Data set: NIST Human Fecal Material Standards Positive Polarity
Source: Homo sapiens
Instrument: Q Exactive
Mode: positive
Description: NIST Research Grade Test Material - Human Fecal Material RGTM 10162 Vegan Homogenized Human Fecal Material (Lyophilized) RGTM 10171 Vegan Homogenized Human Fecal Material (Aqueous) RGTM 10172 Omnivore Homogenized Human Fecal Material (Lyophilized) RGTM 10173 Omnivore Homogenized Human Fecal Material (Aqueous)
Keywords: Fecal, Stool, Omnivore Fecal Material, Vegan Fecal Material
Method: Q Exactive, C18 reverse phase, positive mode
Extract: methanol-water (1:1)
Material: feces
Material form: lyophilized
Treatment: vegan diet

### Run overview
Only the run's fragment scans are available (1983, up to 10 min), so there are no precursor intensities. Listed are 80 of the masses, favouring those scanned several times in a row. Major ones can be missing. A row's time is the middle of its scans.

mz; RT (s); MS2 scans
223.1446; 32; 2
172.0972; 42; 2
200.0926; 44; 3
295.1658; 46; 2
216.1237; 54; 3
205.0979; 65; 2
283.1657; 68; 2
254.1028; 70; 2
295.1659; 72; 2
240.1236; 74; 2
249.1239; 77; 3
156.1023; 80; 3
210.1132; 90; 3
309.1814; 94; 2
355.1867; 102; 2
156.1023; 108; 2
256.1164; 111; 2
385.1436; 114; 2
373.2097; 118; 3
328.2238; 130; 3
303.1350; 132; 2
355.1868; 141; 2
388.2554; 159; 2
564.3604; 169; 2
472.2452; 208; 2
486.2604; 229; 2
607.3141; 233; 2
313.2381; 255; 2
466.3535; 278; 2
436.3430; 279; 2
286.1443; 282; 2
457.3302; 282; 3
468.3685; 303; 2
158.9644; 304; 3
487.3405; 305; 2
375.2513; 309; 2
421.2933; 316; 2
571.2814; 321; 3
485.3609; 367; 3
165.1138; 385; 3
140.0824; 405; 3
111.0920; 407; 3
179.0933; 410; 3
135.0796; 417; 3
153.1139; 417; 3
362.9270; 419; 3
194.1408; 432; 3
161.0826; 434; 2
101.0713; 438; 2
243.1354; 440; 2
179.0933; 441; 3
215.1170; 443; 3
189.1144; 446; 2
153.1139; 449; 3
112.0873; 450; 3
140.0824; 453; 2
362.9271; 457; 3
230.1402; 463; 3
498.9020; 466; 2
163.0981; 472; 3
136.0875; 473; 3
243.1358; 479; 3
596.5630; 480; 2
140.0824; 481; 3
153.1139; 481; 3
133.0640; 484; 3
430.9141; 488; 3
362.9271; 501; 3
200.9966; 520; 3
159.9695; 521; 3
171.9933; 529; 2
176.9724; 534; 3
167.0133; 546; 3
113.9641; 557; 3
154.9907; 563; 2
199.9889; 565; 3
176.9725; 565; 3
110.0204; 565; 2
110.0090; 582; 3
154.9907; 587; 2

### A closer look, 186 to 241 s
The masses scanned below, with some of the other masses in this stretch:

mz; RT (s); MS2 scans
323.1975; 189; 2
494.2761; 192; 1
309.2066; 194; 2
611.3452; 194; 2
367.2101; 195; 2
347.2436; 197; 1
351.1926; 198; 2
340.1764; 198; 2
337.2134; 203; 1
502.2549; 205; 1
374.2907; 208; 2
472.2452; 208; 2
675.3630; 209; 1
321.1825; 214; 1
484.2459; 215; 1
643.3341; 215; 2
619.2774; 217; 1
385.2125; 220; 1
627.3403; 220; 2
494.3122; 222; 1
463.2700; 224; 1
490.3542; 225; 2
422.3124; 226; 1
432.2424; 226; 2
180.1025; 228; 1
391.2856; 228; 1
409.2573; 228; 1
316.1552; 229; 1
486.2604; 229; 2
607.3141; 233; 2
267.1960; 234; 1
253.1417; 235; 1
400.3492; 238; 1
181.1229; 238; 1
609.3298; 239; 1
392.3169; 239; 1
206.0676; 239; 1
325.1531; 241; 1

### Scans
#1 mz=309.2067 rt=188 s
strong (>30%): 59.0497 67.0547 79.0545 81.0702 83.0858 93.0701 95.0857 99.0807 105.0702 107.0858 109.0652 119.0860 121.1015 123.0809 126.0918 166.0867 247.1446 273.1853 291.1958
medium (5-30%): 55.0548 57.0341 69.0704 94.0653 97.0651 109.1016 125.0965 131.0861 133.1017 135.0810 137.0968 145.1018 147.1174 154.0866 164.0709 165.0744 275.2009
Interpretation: Ion formula C18H29O4+; adduct and structure open. (p = 1.00).
Assigned peaks:
- m/z 55.0548 C4H7+
- m/z 57.0341 C3H5O+
- m/z 59.0497 C3H7O+
- m/z 67.0547 C5H7+
- m/z 69.0704 C5H9+
- m/z 79.0545 C6H7+
- m/z 81.0702 C6H9+
- m/z 83.0858 C6H11+
- m/z 93.0701 C7H9+
- m/z 95.0857 C7H11+
- m/z 97.0651 C6H9O+
- m/z 99.0807 C6H11O+
- m/z 105.0702 C8H9+
- m/z 107.0858 C8H11+
- m/z 109.0652 C7H9O+
- m/z 109.1016 C8H13+
- m/z 119.0860 C9H11+
- m/z 121.1015 C9H13+
- m/z 123.0809 C8H11O+
- m/z 125.0965 C8H13O+
- m/z 131.0861 C10H11+
- m/z 133.1017 C10H13+
- m/z 135.0810 C9H11O+
- m/z 137.0968 C9H13O+
- m/z 145.1018 C11H13+
- m/z 147.1174 C11H15+
- m/z 273.1853 C18H25O2+ (loss of 2 H2O)
- m/z 291.1958 C18H27O3+ (loss of H2O)

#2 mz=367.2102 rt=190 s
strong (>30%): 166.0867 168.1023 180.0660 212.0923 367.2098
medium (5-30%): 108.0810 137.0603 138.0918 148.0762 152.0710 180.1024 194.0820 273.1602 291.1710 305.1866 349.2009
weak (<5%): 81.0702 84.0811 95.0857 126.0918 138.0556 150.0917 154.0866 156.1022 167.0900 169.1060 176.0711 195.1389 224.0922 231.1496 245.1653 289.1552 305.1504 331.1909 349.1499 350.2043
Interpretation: Ion formula C18H32NaO6+; adduct and structure open. Another ion of the same compound would help confirm this. Some main peaks are unassigned, so the spectrum may be mixed.

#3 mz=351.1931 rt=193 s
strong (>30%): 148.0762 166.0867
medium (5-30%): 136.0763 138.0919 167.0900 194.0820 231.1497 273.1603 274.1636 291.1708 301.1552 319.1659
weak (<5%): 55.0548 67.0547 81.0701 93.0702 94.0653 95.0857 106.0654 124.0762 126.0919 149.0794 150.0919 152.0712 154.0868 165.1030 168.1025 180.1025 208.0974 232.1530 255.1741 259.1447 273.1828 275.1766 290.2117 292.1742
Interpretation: Best ion formula, uncertain: C18H27N2O5+. (p = 0.64).
Assigned peaks:
- m/z 95.0857 C7H11+
- m/z 136.0763 C8H10NO+
- m/z 138.0919 C8H12NO+
- m/z 148.0762 C9H10NO+
- m/z 166.0867 C9H12NO2+
- m/z 194.0820 C10H12NO3+
- m/z 231.1497 C14H19N2O+
- m/z 259.1447 C15H19N2O2+ (loss of C3H8O3)
- m/z 273.1603 C16H21N2O2+ (loss of C2H6O3)
- m/z 291.1708 C16H23N2O3+ (loss of C2H4O2)
- m/z 301.1552 C17H21N2O3+
- m/z 319.1659 C17H23N2O4+ (loss of CH4O)

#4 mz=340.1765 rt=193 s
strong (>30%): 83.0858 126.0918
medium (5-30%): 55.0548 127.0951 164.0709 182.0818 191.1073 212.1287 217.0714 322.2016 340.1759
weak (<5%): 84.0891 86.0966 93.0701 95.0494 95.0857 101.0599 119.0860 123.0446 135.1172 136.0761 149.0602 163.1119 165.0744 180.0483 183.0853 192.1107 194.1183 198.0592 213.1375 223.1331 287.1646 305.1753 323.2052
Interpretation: Best ion formula, uncertain: C17H26NO6+. A better scan would help confirm this. (p = 0.83).
Assigned peaks:
- m/z 55.0548 C4H7+
- m/z 83.0858 C6H11+
- m/z 126.0918 C7H12NO+
- m/z 164.0709 C9H10NO2+
- m/z 182.0818 C9H12NO3+
- m/z 191.1073 C12H15O2+
- m/z 212.1287 C11H18NO3+
- m/z 217.0714 C9H13O6+
- m/z 340.1759 precursor

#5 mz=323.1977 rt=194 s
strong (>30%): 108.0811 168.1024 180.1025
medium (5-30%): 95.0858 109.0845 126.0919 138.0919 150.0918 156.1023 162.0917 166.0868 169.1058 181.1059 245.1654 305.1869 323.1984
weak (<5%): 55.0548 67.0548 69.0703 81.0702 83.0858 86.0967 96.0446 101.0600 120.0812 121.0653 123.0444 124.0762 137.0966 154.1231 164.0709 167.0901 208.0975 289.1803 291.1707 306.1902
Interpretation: Best ion formula, uncertain: C17H27N2O4+. (p = 0.64).
Assigned peaks:
- m/z 95.0858 C7H11+
- m/z 96.0446 C5H6NO+
- m/z 108.0811 C7H10N+
- m/z 124.0762 C7H10NO+
- m/z 126.0919 C7H12NO+
- m/z 138.0919 C8H12NO+
- m/z 150.0918 C9H12NO+
- m/z 156.1023 C8H14NO2+
- m/z 162.0917 C10H12NO+
- m/z 166.0868 C9H12NO2+
- m/z 168.1024 C9H14NO2+
- m/z 180.1025 C10H14NO2+
- m/z 245.1654 C15H21N2O+ (loss of C2H6O3)
- m/z 305.1869 C17H25N2O3+ (loss of H2O)
- m/z 323.1984 precursor

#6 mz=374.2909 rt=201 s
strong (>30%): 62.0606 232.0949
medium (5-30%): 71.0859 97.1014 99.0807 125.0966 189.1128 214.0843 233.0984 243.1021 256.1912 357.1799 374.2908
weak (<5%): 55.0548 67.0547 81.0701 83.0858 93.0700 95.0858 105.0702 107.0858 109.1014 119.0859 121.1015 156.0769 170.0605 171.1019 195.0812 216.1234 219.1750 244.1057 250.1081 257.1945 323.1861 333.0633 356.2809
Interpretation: Best ion formula, uncertain: C20H40NO5+. Some main peaks are unassigned, so the spectrum may be mixed.

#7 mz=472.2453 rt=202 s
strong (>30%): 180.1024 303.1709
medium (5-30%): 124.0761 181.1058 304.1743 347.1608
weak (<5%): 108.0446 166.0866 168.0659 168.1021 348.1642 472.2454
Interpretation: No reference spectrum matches. Formula candidates: C25H34N3O6+, score 0.55. The first would be C25H33N3O6 as [M+H]+. If C25H34N3O6+: peaks explained: 347.1608 C18H23N2O5+, 303.1709 C17H23N2O3+, 180.1024 C10H14NO2+, 168.0659 C8H10NO3+, 124.0761 C7H10NO+.

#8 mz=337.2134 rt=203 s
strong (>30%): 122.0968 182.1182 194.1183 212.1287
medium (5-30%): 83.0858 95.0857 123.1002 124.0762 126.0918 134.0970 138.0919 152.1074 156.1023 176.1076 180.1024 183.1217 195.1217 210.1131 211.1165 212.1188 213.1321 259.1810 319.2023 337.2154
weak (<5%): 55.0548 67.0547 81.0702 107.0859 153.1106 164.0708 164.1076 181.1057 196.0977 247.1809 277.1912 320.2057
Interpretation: Likely formula C18H28N2O4 ([M+H]+, ion C18H29N2O4+). A better scan would help confirm this. (p = 0.70).
Assigned peaks:
- m/z 81.0702 C6H9+
- m/z 83.0858 C6H11+
- m/z 95.0857 C7H11+
- m/z 122.0968 C8H12N+
- m/z 124.0762 C7H10NO+
- m/z 126.0918 C7H12NO+
- m/z 134.0970 C9H12N+
- m/z 138.0919 C8H12NO+
- m/z 152.1074 C9H14NO+
- m/z 156.1023 C8H14NO2+
- m/z 164.0708 C9H10NO2+
- m/z 176.1076 C11H14NO+
- m/z 180.1024 C10H14NO2+
- m/z 182.1182 C10H16NO2+
- m/z 194.1183 C11H16NO2+
- m/z 210.1131 C11H16NO3+
- m/z 212.1287 C11H18NO3+
- m/z 259.1810 C16H23N2O+ (loss of C2H6O3)
- m/z 319.2023 C18H27N2O3+ (loss of H2O)
- m/z 337.2154 precursor

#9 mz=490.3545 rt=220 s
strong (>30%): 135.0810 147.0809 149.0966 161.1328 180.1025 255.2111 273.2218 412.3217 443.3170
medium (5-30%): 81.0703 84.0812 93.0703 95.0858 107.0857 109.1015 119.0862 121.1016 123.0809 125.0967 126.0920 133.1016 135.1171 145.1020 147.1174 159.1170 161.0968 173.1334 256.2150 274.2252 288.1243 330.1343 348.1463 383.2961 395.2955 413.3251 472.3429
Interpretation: Ion formula C29H48NO5+; adduct and structure open. (p = 0.97). Likely class: Steroids and steroid derivatives.
Assigned peaks:
- m/z 81.0703 C6H9+
- m/z 84.0812 C5H10N+
- m/z 93.0703 C7H9+
- m/z 95.0858 C7H11+
- m/z 107.0857 C8H11+
- m/z 109.1015 C8H13+
- m/z 119.0862 C9H11+
- m/z 121.1016 C9H13+
- m/z 123.0809 C8H11O+
- m/z 125.0967 C8H13O+
- m/z 126.0920 C7H12NO+
- m/z 133.1016 C10H13+
- m/z 135.0810 C9H11O+
- m/z 135.1171 C10H15+
- m/z 145.1020 C11H13+
- m/z 147.0809 C10H11O+
- m/z 147.1174 C11H15+
- m/z 149.0966 C10H13O+
- m/z 159.1170 C12H15+
- m/z 161.0968 C11H13O+
- m/z 161.1328 C12H17+
- m/z 173.1334 C13H17+
- m/z 180.1025 C10H14NO2+
- m/z 255.2111 C19H27+
- m/z 273.2218 C19H29O+
- m/z 383.2961 C26H39O2+
- m/z 395.2955 C27H39O2+
- m/z 412.3217 C27H42NO2+ (loss of C2H6O3)
- m/z 443.3170 C28H43O4+ (loss of CH5NO)
- m/z 472.3429 C29H46NO4+ (loss of H2O)

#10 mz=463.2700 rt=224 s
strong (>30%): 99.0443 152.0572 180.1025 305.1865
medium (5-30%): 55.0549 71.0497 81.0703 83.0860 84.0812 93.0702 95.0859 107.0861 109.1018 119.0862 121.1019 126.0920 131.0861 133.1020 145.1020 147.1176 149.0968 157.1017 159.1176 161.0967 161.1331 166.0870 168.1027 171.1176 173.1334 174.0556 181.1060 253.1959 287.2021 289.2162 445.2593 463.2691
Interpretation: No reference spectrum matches. No confident formula. Neutral losses: H2O to 445.2593. Small ions: 173.1334 C13H17+, 171.1176 C13H15+, 168.1027 C9H14NO2+, 166.0870 C9H12NO2+, 161.1331 C12H17+, 159.1176 C12H15+, 157.1017 C12H13+, 149.0968 C10H13O+, 147.1176 C11H15+, 145.1020 C11H13+, 133.1020 C10H13+, 131.0861 C10H11+, 126.0920 C7H12NO+, 121.1019 C9H13+, 119.0862 C9H11+, 109.1018 C8H13+, 107.0861 C8H11+, 99.0443 C5H7O2+, 95.0859 C7H11+, 93.0702 C7H9+, 84.0812 C5H10N+, 83.0860 C6H11+, 81.0703 C6H9+, 71.0497 C4H7O+.

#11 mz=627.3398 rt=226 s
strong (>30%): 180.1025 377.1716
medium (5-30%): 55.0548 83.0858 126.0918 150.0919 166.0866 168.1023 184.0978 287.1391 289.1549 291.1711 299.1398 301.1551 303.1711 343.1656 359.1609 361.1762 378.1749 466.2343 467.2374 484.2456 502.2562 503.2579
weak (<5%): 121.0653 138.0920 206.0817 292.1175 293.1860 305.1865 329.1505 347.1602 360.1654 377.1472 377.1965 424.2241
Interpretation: Likely formula C33H46N4O8 ([M+H]+, ion C33H47N4O8+). (p = 0.96). Likely class: Tetrapyrroles and derivatives.
Assigned peaks:
- m/z 55.0548 C4H7+
- m/z 83.0858 C6H11+
- m/z 121.0653 C8H9O+
- m/z 126.0918 C7H12NO+
- m/z 138.0920 C8H12NO+
- m/z 150.0919 C9H12NO+
- m/z 166.0866 C9H12NO2+
- m/z 168.1023 C9H14NO2+
- m/z 180.1025 C10H14NO2+
- m/z 184.0978 C9H14NO3+
- m/z 287.1391 C16H19N2O3+
- m/z 289.1549 C16H21N2O3+
- m/z 291.1711 C16H23N2O3+
- m/z 293.1860 C16H25N2O3+
- m/z 299.1398 C17H19N2O3+
- m/z 301.1551 C17H21N2O3+
- m/z 303.1711 C17H23N2O3+
- m/z 343.1656 C19H23N2O4+
- m/z 359.1609 C19H23N2O5+
- m/z 361.1762 C19H25N2O5+
- m/z 377.1716 C19H25N2O6+
- m/z 377.1965 C21H29O6+
- m/z 466.2343 C26H32N3O5+
- m/z 484.2456 C26H34N3O6+
- m/z 502.2562 C26H36N3O7+

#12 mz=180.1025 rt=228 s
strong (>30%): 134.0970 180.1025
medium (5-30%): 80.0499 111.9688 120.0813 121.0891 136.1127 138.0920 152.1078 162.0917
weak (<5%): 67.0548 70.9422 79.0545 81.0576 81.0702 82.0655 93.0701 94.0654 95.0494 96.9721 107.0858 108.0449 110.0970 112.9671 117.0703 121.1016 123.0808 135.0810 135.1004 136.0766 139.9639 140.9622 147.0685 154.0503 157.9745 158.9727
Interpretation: Ion formula C10H14NO2+; adduct and structure open. (p = 0.99).
Assigned peaks:
- m/z 80.0499 C5H6N+
- m/z 93.0701 C7H9+ (loss of C3H5NO2)
- m/z 94.0654 C6H8N+ (loss of C4H6O2)
- m/z 107.0858 C8H11+ (loss of C2H3NO2)
- m/z 110.0970 C7H12N+ (loss of C3H2O2)
- m/z 117.0703 C9H9+ (loss of CH5NO2)
- m/z 120.0813 C8H10N+ (loss of C2H4O2)
- m/z 121.0891 C8H11N+•
- m/z 121.1016 C9H13+ (loss of CHNO2)
- m/z 134.0970 C9H12N+ (loss of CH2O2)
- m/z 136.1127 C9H14N+ (loss of CO2)
- m/z 138.0920 C8H12NO+ (loss of C2H2O)
- m/z 152.1078 C9H14NO+ (loss of CO)
- m/z 162.0917 C10H12NO+ (loss of H2O)
- m/z 180.1025 precursor

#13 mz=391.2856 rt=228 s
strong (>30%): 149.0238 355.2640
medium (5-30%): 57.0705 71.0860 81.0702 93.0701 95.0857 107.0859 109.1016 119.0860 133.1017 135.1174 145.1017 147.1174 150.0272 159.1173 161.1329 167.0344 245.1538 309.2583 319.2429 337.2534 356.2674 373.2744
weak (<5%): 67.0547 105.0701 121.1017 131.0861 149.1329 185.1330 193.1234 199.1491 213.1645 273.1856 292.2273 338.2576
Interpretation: Ion formula C24H39O4+; adduct and structure open. (p = 0.99). Likely class: Steroids and steroid derivatives.
Assigned peaks:
- m/z 57.0705 C4H9+
- m/z 67.0547 C5H7+
- m/z 71.0860 C5H11+
- m/z 81.0702 C6H9+
- m/z 93.0701 C7H9+
- m/z 95.0857 C7H11+
- m/z 105.0701 C8H9+
- m/z 107.0859 C8H11+
- m/z 109.1016 C8H13+
- m/z 119.0860 C9H11+
- m/z 121.1017 C9H13+
- m/z 131.0861 C10H11+
- m/z 133.1017 C10H13+
- m/z 135.1174 C10H15+
- m/z 145.1017 C11H13+
- m/z 147.1174 C11H15+
- m/z 149.0238 C8H5O3+
- m/z 149.1329 C11H17+
- m/z 159.1173 C12H15+
- m/z 161.1329 C12H17+
- m/z 167.0344 C8H7O4+
- m/z 193.1234 C12H17O2+
- m/z 199.1491 C15H19+
- m/z 213.1645 C16H21+
- m/z 245.1538 C16H21O2+
- m/z 273.1856 C18H25O2+
- m/z 309.2583 C23H33+
- m/z 319.2429 C24H31+
- m/z 337.2534 C24H33O+ (loss of 3 H2O)
- m/z 355.2640 C24H35O2+ (loss of 2 H2O)
- m/z 373.2744 C24H37O3+ (loss of H2O)

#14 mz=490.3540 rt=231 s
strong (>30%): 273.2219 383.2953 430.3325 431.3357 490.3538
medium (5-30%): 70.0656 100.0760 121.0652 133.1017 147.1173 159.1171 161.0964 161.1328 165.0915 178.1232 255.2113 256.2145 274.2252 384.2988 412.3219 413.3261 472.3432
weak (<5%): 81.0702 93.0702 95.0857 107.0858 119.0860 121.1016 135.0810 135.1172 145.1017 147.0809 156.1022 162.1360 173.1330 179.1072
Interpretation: Likely formula C29H47NO5 ([M+H]+, ion C29H48NO5+). (p = 0.93). Likely class: Steroids and steroid derivatives.
Structure candidates for C29H47NO5 [M+H]+, most likely first:
- 0.15 CC(=O)OC1CC(CO)CNC12OC1CC3C4CCC5CC(O)CCC5(C)C4CCC3(C)C1C2C (in silico)
- 0.03 CC(=O)OC1CCC2(C)C(CCC3C2CCC2(C)C3CC3OC4(NCC(CO)CC4O)C(C)C32)C1 (in silico)
- 0.82 not listed
Assigned peaks:
- m/z 70.0656 C4H8N+
- m/z 81.0702 C6H9+
- m/z 93.0702 C7H9+
- m/z 95.0857 C7H11+
- m/z 100.0760 C5H10NO+
- m/z 107.0858 C8H11+
- m/z 119.0860 C9H11+
- m/z 121.0652 C8H9O+
- m/z 133.1017 C10H13+
- m/z 135.0810 C9H11O+
- m/z 135.1172 C10H15+
- m/z 145.1017 C11H13+
- m/z 147.1173 C11H15+
- m/z 159.1171 C12H15+
- m/z 161.0964 C11H13O+
- m/z 161.1328 C12H17+
- m/z 165.0915 C10H13O2+
- m/z 178.1232 C11H16NO+
- m/z 255.2113 C19H27+
- m/z 273.2219 C19H29O+
- m/z 383.2953 C26H39O2+
- m/z 412.3219 C27H42NO2+ (loss of C2H6O3)
- m/z 430.3325 C27H44NO3+ (loss of C2H4O2)
- m/z 472.3432 C29H46NO4+ (loss of H2O)
- m/z 490.3538 precursor

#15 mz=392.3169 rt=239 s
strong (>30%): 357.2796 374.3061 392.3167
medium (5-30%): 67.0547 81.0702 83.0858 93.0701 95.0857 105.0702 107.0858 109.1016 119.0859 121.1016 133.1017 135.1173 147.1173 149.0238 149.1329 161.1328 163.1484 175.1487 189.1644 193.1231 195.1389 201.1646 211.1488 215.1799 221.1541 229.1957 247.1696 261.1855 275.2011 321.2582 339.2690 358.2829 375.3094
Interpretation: Ion formula C24H42NO3+; adduct and structure open. (p = 1.00). Likely class: Steroids and steroid derivatives.
Assigned peaks:
- m/z 67.0547 C5H7+
- m/z 81.0702 C6H9+
- m/z 83.0858 C6H11+
- m/z 93.0701 C7H9+
- m/z 95.0857 C7H11+
- m/z 105.0702 C8H9+
- m/z 107.0858 C8H11+
- m/z 109.1016 C8H13+
- m/z 119.0859 C9H11+
- m/z 121.1016 C9H13+
- m/z 133.1017 C10H13+
- m/z 135.1173 C10H15+
- m/z 147.1173 C11H15+
- m/z 149.0238 C8H5O3+
- m/z 149.1329 C11H17+
- m/z 161.1328 C12H17+
- m/z 163.1484 C12H19+
- m/z 175.1487 C13H19+
- m/z 189.1644 C14H21+
- m/z 193.1231 C12H17O2+
- m/z 195.1389 C12H19O2+
- m/z 201.1646 C15H21+
- m/z 211.1488 C16H19+
- m/z 215.1799 C16H23+
- m/z 221.1541 C14H21O2+
- m/z 229.1957 C17H25+
- m/z 247.1696 C16H23O2+
- m/z 261.1855 C17H25O2+
- m/z 275.2011 C18H27O2+
- m/z 321.2582 C24H33+
- m/z 339.2690 C24H35O+ (loss of 2 H2O + NH3)
- m/z 357.2796 C24H37O2+ (loss of H2O + NH3)
- m/z 374.3061 C24H40NO2+ (loss of H2O)
- m/z 392.3167 precursor

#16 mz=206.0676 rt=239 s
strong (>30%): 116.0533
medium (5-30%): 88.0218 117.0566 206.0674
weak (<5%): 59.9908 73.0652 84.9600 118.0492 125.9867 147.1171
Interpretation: Likely formula C8H15NOS2 ([M+H]+, ion C8H16NOS2+). (p = 0.99).
Structure candidates for C8H15NOS2 [M+H]+, most likely first:
- 0.17 oxiran-2-ylmethyl N,N-diethylcarbamodithioate, CCN(CC)C(=S)SCC1CO1
- 0.09 2-oxopropyl N,N-diethylcarbamodithioate, CCN(CC)C(=S)SCC(C)=O
- 0.74 not listed
Assigned peaks:
- m/z 59.9908 CH2NS+
- m/z 88.0218 C3H6NS+
- m/z 116.0533 C5H10NS+ (loss of C3H6OS)
- m/z 206.0674 precursor

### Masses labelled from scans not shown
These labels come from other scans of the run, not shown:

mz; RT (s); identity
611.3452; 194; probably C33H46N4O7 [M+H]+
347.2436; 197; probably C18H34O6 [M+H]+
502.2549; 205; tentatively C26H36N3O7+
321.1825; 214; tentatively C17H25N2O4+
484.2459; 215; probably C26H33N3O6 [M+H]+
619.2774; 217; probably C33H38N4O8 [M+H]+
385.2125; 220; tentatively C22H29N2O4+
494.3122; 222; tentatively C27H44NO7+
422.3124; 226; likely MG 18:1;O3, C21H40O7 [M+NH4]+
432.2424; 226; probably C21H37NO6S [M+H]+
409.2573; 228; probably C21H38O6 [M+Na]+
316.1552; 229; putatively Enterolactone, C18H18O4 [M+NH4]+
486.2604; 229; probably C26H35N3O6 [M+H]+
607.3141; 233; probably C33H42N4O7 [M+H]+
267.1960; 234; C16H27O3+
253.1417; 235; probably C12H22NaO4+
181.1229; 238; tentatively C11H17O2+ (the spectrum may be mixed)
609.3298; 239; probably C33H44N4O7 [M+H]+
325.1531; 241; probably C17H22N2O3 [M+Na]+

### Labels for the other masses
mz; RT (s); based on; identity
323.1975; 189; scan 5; tentatively C17H27N2O4+
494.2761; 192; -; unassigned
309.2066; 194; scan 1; C18H29O4+
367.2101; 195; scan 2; probably C18H32NaO6+ (the spectrum may be mixed)
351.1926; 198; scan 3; tentatively C18H27N2O5+
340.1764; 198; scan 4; tentatively C17H26NO6+
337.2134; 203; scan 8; probably C18H28N2O4 [M+H]+
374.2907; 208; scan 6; tentatively C20H40NO5+ (the spectrum may be mixed)
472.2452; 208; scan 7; unassigned
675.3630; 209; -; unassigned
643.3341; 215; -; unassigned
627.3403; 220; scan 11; probably C33H46N4O8 [M+H]+
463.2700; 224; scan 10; unassigned
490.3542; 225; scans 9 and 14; probably C29H47NO5 [M+H]+
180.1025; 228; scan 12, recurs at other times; C10H14NO2+ (perhaps background, or a peak's tail)
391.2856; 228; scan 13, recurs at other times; C24H39O4+ (perhaps background, or a peak's tail)
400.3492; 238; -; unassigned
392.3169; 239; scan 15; C24H42NO3+
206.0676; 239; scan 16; probably C8H15NOS2 [M+H]+